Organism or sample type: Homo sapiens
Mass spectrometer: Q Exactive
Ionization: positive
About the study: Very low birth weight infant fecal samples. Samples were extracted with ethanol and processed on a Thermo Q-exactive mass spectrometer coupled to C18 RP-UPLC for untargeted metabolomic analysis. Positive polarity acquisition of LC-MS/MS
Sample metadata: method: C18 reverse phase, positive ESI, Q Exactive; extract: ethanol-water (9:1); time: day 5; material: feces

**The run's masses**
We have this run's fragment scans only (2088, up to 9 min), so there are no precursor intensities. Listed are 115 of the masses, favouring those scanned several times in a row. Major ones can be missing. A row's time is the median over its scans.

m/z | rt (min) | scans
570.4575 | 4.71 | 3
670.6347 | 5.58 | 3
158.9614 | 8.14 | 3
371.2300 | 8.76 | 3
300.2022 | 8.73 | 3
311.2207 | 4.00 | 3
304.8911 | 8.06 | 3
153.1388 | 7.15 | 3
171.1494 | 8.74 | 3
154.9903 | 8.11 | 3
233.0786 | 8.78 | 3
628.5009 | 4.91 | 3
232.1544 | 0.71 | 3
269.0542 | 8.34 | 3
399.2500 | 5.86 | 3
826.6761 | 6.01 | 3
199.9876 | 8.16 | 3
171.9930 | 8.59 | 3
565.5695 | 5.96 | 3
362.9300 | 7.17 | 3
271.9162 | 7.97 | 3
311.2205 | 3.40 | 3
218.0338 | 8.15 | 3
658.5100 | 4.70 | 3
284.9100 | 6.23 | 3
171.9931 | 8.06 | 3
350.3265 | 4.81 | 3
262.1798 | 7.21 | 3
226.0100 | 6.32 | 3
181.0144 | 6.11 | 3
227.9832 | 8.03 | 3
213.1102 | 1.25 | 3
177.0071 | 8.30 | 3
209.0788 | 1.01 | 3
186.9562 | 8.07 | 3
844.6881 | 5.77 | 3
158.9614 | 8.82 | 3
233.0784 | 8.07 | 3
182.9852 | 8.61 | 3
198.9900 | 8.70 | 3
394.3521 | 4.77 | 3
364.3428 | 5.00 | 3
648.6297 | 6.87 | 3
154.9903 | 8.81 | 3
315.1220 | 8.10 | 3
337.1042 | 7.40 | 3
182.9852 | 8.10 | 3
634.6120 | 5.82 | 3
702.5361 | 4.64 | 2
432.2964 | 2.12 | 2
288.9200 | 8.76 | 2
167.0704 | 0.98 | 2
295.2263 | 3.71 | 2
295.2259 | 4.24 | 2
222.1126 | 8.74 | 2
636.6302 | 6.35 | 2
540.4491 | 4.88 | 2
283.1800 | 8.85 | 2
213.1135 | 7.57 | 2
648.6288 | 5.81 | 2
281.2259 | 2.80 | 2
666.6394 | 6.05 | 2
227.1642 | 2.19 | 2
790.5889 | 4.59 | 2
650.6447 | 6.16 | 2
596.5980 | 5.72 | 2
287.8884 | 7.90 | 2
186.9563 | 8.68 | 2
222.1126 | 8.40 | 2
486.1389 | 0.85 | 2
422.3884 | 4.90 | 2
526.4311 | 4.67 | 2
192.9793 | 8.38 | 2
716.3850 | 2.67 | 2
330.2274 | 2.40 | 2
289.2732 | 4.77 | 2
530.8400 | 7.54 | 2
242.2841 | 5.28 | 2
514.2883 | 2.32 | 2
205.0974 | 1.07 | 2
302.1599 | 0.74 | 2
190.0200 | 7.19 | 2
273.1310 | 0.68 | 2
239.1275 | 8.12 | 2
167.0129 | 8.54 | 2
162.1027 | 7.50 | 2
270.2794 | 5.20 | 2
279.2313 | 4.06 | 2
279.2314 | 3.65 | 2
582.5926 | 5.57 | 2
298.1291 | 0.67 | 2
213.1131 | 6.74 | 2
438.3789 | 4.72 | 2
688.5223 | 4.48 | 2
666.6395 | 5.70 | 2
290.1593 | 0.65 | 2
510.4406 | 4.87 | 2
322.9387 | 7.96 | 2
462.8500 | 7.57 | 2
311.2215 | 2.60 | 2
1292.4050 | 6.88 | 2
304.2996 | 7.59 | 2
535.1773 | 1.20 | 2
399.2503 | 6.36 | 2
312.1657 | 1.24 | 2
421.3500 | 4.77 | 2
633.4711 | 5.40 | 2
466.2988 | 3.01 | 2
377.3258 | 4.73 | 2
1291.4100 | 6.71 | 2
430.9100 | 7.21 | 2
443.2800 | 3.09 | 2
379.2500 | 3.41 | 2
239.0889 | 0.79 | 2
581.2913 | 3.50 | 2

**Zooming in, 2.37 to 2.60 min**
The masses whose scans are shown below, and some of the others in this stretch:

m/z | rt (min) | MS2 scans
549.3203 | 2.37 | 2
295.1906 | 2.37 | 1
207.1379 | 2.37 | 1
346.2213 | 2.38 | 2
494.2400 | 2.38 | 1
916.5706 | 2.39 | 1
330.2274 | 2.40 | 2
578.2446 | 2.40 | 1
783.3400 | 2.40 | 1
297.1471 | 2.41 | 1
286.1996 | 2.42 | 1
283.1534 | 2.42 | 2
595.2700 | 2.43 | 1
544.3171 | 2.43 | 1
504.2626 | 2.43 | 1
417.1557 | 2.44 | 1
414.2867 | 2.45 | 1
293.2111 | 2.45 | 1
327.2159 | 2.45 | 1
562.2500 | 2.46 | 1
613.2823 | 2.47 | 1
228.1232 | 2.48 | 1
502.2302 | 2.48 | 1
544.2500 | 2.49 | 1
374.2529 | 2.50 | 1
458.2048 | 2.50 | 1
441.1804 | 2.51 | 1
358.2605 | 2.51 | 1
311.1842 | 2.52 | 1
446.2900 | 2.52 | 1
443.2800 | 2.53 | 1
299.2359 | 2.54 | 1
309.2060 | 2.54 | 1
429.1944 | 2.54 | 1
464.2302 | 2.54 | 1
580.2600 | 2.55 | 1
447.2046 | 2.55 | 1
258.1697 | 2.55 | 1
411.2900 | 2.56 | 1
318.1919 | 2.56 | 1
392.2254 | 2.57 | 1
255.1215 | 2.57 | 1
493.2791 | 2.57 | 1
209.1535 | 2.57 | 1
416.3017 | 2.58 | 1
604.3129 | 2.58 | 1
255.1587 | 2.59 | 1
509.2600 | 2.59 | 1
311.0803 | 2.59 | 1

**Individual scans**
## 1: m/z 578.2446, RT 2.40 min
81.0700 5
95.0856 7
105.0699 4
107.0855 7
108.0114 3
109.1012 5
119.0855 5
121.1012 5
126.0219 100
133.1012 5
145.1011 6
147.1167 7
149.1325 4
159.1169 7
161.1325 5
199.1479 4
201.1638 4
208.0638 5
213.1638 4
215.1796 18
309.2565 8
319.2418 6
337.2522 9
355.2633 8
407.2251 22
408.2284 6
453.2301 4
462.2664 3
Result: Assigned ions: 337.2522 C24H33O+, 215.1796 C16H23+, 126.0219 C2H8NO3S+. The ion is C26H44NO9S2+. Likely class: Steroids and steroid derivatives.

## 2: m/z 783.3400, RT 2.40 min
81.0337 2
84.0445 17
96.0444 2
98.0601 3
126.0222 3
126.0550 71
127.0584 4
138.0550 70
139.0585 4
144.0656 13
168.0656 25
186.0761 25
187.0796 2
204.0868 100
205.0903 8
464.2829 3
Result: By mass alone: 144.0656 C6H10NO3+, 84.0445 C4H6NO+. Possible markers: 84.0445 (glutamate or glutamine fragment).

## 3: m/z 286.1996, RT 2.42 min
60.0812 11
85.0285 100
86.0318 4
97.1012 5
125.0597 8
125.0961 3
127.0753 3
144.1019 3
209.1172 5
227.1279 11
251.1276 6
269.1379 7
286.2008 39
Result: Assigned ions: 227.1279 C12H19O4+, 209.1172 C12H17O3+, 125.0597 C7H9O2+, 97.1012 C7H13+, 85.0285 C4H5O2+, 60.0812 C3H10N+. The ion is C15H28NO4+. Likely class: Fatty Acyls.

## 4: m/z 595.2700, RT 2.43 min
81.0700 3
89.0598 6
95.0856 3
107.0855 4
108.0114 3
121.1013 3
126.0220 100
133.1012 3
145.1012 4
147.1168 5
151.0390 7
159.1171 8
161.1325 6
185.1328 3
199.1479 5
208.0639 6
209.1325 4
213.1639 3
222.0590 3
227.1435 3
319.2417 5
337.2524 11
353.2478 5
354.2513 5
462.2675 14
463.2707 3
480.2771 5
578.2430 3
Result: The ion is C26H47N2O9S2+. Another ion of the same compound would help confirm this.

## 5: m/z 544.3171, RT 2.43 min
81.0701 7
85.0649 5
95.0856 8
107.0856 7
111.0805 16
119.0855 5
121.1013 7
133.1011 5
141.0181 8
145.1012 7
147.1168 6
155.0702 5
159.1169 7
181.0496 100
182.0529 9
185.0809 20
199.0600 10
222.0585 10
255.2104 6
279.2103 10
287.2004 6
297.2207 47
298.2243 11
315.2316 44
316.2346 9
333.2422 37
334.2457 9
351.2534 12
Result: By mass alone: 159.1169 C12H15+, 145.1012 C11H13+, 107.0856 C8H11+, 95.0856 C7H11+, 81.0701 C6H9+.

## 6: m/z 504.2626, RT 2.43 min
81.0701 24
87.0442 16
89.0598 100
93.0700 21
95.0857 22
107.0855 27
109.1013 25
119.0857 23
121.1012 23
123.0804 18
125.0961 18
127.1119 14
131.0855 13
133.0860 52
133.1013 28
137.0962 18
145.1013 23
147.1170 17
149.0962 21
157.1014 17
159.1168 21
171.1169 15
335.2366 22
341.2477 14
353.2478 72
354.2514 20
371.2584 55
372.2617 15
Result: Fragment formulas: 133.1013 C10H13+, 133.0860 C6H13O3+, 109.1013 C8H13+, 107.0855 C8H11+, 89.0598 C4H9O2+, 81.0701 C6H9+. Best ion formula, uncertain: C24H42NO8S+.

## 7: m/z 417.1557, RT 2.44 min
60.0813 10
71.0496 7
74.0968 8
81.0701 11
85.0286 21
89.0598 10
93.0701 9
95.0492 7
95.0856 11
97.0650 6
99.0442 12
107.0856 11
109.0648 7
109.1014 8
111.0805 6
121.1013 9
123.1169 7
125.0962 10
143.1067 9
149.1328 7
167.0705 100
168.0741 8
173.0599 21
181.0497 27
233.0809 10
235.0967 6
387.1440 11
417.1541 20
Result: Peaks explained: 181.0497 C9H9O4+, 167.0705 C9H11O3+. The ion is C22H25O8+.

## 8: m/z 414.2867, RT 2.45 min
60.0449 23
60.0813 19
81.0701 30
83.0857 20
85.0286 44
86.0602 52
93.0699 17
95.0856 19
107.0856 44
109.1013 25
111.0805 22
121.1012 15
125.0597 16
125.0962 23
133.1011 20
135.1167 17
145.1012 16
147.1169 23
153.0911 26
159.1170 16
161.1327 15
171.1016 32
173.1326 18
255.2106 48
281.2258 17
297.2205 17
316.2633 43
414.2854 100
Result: Peaks explained: 255.2106 C19H27+, 107.0856 C8H11+, 86.0602 C4H8NO+, 85.0286 C4H5O2+. Level 3: CAR 15:2;O2 | C22H39NO6 | [M+H]+.

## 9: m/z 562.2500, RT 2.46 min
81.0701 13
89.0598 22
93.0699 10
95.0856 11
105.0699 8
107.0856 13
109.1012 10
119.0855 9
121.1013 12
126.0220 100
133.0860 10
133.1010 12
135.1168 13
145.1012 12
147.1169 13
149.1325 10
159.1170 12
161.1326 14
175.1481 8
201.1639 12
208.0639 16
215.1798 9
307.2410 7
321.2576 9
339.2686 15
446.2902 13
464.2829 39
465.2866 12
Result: By mass alone: 161.1326 C12H17+, 147.1169 C11H15+, 107.0856 C8H11+, 89.0598 C4H9O2+, 81.0701 C6H9+. Possible markers: 89.0598 (polyethylene glycol unit). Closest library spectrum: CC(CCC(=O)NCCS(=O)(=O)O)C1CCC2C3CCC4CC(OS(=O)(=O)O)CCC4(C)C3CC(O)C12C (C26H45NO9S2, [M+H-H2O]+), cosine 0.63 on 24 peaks; too weak to name it.

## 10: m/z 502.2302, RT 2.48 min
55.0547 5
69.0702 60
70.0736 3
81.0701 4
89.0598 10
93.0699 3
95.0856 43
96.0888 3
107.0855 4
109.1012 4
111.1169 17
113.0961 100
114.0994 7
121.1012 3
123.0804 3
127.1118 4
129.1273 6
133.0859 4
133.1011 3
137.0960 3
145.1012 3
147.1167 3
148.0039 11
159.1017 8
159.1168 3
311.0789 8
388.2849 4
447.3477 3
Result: By mass alone: 111.1169 C8H15+, 95.0856 C7H11+, 89.0598 C4H9O2+, 69.0702 C5H9+. Candidate ion formulas, none certain: C23H36NO11+ 0.24.

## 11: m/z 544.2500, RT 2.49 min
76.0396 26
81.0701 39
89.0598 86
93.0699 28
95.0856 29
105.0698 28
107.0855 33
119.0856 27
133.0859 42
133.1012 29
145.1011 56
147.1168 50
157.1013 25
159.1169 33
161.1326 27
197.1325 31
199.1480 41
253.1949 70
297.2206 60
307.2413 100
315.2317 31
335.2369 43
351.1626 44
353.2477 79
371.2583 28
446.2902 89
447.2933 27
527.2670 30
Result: By mass alone: 159.1169 C12H15+, 147.1168 C11H15+, 145.1011 C11H13+, 89.0598 C4H9O2+, 81.0701 C6H9+. Possible markers: 89.0598 (polyethylene glycol unit).

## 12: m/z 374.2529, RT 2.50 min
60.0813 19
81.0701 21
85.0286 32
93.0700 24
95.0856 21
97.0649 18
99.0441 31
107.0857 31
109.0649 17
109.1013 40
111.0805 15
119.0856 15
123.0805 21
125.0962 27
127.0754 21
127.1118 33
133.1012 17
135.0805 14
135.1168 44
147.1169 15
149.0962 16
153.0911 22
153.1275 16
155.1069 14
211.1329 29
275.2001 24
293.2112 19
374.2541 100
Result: Assigned product ions: 135.1168 C10H15+, 127.1118 C8H15O+, 109.1013 C8H13+. Lipid: CAR 12:1;O2 (C19H35NO6, [M+H]+).

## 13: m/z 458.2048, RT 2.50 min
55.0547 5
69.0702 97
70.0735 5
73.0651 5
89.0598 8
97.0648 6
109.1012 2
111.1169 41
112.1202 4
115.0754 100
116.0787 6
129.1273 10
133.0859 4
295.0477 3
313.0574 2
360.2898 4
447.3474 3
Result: Ion C21H32NO10+, likely [M+NH4]+ of C21H28O10; structure open. A better scan would help confirm this.
Ranked candidates for C21H28O10 [M+NH4]+: C=CCc1ccc(OC2OC(COC(=O)CC(C)(O)CC(=O)O)C(O)C(O)C2O)cc1 (in silico) 0.08; Longumoside B, CC(CC(=O)O)(CC(=O)O)OCC1OC(OCC=Cc2ccccc2)C(O)C(O)C1O 0.04; none of these 0.88

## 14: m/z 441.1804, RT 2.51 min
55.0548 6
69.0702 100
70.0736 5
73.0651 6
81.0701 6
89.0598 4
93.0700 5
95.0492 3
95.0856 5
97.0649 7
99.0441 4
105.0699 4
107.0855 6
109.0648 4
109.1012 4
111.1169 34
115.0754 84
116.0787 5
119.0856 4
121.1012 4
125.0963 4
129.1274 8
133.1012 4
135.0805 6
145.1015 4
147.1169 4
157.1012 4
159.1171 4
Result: Appears at about the same time as scan 13, and the two masses fit one molecule, C21H28O10, as [M+NH4]+ there and [M+H]+ here. From this scan alone: By mass alone: 111.1169 C8H15+, 107.0855 C8H11+, 81.0701 C6H9+, 69.0702 C5H9+, 55.0548 C4H7+.

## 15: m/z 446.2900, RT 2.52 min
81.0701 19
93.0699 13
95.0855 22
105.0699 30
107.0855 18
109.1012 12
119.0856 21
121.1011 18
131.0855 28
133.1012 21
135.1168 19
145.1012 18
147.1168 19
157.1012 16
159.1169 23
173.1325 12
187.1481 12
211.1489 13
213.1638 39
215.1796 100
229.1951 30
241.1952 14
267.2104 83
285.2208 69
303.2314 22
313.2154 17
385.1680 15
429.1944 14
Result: Fragment formulas: 267.2104 C20H27+, 215.1796 C16H23+. Best ion formula, uncertain: C26H40NO5+.

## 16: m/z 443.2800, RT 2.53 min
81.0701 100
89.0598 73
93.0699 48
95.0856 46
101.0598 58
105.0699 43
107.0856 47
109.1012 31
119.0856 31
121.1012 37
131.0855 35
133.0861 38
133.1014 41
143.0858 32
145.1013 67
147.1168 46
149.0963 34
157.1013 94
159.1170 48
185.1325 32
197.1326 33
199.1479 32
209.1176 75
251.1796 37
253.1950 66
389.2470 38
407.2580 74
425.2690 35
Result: Losses from the precursor: H2O to 425.2690, 2 H2O to 407.2580, 3 H2O to 389.2470. Assigned product ions: 157.1013 C12H13+, 81.0701 C6H9+. Ion C27H39O5+, likely [M+H]+ of C27H38O5; structure open.

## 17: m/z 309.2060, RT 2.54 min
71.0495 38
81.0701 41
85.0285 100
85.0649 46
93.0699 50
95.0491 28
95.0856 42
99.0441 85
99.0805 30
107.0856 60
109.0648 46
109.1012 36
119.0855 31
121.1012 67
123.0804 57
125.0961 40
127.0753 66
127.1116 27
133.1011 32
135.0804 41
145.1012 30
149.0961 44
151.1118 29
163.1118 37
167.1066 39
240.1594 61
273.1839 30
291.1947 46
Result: The ion is C18H29O4+.

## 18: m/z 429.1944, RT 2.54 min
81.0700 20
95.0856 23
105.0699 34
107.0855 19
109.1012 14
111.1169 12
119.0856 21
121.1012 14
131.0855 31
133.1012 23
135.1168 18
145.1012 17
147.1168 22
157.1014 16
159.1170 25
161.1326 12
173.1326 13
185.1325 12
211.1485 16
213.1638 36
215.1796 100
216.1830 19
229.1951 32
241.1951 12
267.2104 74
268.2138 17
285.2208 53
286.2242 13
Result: Peaks explained: 267.2104 C20H27+, 215.1796 C16H23+. Ion C21H33O7S+, likely [M+H]+ of C21H32O7S; structure open. Likely class: Steroids and steroid derivatives.

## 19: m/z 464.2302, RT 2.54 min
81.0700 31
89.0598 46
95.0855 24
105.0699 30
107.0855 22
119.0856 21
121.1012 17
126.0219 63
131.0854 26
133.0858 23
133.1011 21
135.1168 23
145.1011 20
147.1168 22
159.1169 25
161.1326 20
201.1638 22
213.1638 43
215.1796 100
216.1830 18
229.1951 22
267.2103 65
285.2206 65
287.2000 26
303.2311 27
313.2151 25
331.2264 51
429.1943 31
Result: Losses from the precursor: H2O + NH3 to 429.1943. By mass alone: 159.1169 C12H15+, 131.0854 C10H11+, 105.0699 C8H9+, 89.0598 C4H9O2+, 81.0700 C6H9+. Possible markers: 89.0598 (polyethylene glycol unit). Candidate ion formulas, none certain: C24H34NO8+ 0.21.

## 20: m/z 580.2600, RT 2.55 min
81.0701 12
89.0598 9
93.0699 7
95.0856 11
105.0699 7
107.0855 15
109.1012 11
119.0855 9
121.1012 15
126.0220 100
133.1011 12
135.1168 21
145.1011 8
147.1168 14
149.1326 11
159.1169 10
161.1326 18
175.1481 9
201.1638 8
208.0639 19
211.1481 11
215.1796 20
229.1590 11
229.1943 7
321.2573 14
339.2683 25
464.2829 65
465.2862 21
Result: Assigned product ions: 339.2683 C24H35O+, 215.1796 C16H23+, 208.0639 C7H14NO4S+, 161.1326 C12H17+, 135.1168 C10H15+, 126.0220 C2H8NO3S+. Tentatively taurodeoxycholic acid 3-sulfate, CC(CCC(=O)NCCS(=O)(=O)O)C1CCC2C3CCC4CC(OS(=O)(=O)O)CCC4(C)C3CC(O)C12C (C26H45NO9S2, [M+H]+). Likely class: Steroids and steroid derivatives.
Ranked candidates for C26H45NO9S2 [M+H]+: taurodeoxycholic acid 3-sulfate, CC(CCC(=O)NCCS(=O)(=O)O)C1CCC2C3CCC4CC(OS(=O)(=O)O)CCC4(C)C3CC(O)C12C 0.56; Taurochenodeoxycholic acid 7-sulfate, CC(CCC(=O)NCCS(=O)(=O)O)C1CCC2C3C(OS(=O)(=O)O)CC4CC(O)CCC4(C)C3CCC12C 0.04; none of these 0.40

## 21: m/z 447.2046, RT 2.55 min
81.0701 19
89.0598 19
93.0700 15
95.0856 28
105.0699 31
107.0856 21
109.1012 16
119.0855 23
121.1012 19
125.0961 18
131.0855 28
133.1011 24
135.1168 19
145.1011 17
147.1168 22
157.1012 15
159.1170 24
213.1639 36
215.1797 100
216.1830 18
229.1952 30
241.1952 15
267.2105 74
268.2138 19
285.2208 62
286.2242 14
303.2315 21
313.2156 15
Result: Best ion formula, uncertain: C21H35O8S+. Another ion of the same compound would help confirm this.

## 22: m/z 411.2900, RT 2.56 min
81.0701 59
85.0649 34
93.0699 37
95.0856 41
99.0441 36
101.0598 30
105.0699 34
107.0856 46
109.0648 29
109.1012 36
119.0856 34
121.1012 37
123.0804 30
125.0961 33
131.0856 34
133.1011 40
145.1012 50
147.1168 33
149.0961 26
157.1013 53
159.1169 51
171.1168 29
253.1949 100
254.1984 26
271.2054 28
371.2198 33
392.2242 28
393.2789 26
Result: Peaks explained: 253.1949 C19H25+, 157.1013 C12H13+, 81.0701 C6H9+. The ion is C27H39O3+.

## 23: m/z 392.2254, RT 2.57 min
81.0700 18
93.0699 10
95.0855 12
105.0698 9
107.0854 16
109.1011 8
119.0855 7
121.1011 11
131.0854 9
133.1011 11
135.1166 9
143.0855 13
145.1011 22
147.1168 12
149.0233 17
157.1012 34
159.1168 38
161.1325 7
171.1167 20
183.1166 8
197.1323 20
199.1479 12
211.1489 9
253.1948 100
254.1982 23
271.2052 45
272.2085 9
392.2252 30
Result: Assigned product ions: 253.1948 C19H25+, 159.1168 C12H15+, 157.1012 C12H13+. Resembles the [M+H]+ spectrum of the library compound (CC(C=CC1=C(C)CCCC1(C)C)=CC=CC(C)=CCN(C)CCS(=O)(=O)O, m/z 408.2567); the precursor differs by -CH4. 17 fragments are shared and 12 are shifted. Ion C22H34NO3S+, neutral C22H33NO3S. The formula is firmer than the structure.

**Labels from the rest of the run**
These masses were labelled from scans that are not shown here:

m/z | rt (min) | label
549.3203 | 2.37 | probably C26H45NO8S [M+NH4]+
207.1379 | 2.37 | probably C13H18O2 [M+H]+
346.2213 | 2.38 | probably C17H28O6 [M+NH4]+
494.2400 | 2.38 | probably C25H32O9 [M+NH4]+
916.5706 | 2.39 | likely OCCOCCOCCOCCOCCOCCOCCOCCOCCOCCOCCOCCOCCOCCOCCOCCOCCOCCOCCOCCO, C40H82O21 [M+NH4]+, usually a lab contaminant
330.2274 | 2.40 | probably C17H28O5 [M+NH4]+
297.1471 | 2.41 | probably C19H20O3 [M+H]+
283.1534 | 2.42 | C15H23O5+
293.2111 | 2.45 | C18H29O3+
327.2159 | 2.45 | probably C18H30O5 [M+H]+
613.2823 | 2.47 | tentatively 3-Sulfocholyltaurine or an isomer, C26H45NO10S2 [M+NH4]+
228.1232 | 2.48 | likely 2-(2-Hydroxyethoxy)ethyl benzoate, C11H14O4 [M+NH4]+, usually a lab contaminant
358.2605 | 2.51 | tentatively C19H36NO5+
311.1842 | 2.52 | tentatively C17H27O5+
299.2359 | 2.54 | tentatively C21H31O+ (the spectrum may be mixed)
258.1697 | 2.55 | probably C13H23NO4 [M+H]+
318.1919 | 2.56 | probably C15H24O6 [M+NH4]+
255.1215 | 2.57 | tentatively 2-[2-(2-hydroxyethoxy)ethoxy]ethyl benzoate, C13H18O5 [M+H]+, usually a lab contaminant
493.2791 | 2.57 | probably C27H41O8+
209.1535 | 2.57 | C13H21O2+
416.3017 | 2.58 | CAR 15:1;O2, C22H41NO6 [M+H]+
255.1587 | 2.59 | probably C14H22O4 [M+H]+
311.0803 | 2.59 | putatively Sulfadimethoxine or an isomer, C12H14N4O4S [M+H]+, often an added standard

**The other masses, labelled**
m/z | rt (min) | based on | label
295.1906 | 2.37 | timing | probably [M+H-H2O]+ of the molecule that gives 330.2274 (C17H28O5)
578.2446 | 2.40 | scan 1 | C26H44NO9S2+
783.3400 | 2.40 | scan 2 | not assigned
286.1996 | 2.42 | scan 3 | C15H28NO4+
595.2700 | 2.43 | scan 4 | probably C26H47N2O9S2+
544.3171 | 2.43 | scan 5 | not assigned
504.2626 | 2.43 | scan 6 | tentatively C24H42NO8S+
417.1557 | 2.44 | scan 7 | C22H25O8+
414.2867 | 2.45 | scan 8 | CAR 15:2;O2, C22H39NO6 [M+H]+
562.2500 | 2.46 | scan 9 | not assigned
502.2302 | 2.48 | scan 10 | not assigned
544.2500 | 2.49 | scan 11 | not assigned
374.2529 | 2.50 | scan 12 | CAR 12:1;O2, C19H35NO6 [M+H]+
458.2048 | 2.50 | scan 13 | probably C21H28O10 [M+NH4]+
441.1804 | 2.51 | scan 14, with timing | probably [M+H]+ of the molecule that gives 458.2048 (C21H28O10)
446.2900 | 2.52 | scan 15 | tentatively C26H40NO5+
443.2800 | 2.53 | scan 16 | probably C27H38O5 [M+H]+
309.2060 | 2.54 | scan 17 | C18H29O4+
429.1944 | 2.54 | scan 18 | probably C21H32O7S [M+H]+
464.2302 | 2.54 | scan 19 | not assigned
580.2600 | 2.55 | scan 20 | tentatively taurodeoxycholic acid 3-sulfate, C26H45NO9S2 [M+H]+
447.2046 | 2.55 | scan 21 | tentatively C21H35O8S+
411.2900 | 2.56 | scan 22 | C27H39O3+
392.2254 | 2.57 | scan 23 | probably C22H33NO3S [M+H]+
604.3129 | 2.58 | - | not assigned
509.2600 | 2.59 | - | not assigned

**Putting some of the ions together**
- At 2.40 min, 2 masses probably come from one molecule, C17H28O5: 330.2274 [M+NH4]+ and 295.1906 [M+H-H2O]+.
- At 2.50 min, 2 masses probably come from one molecule, C21H28O10: 458.2048 [M+NH4]+ and 441.1804 [M+H]+.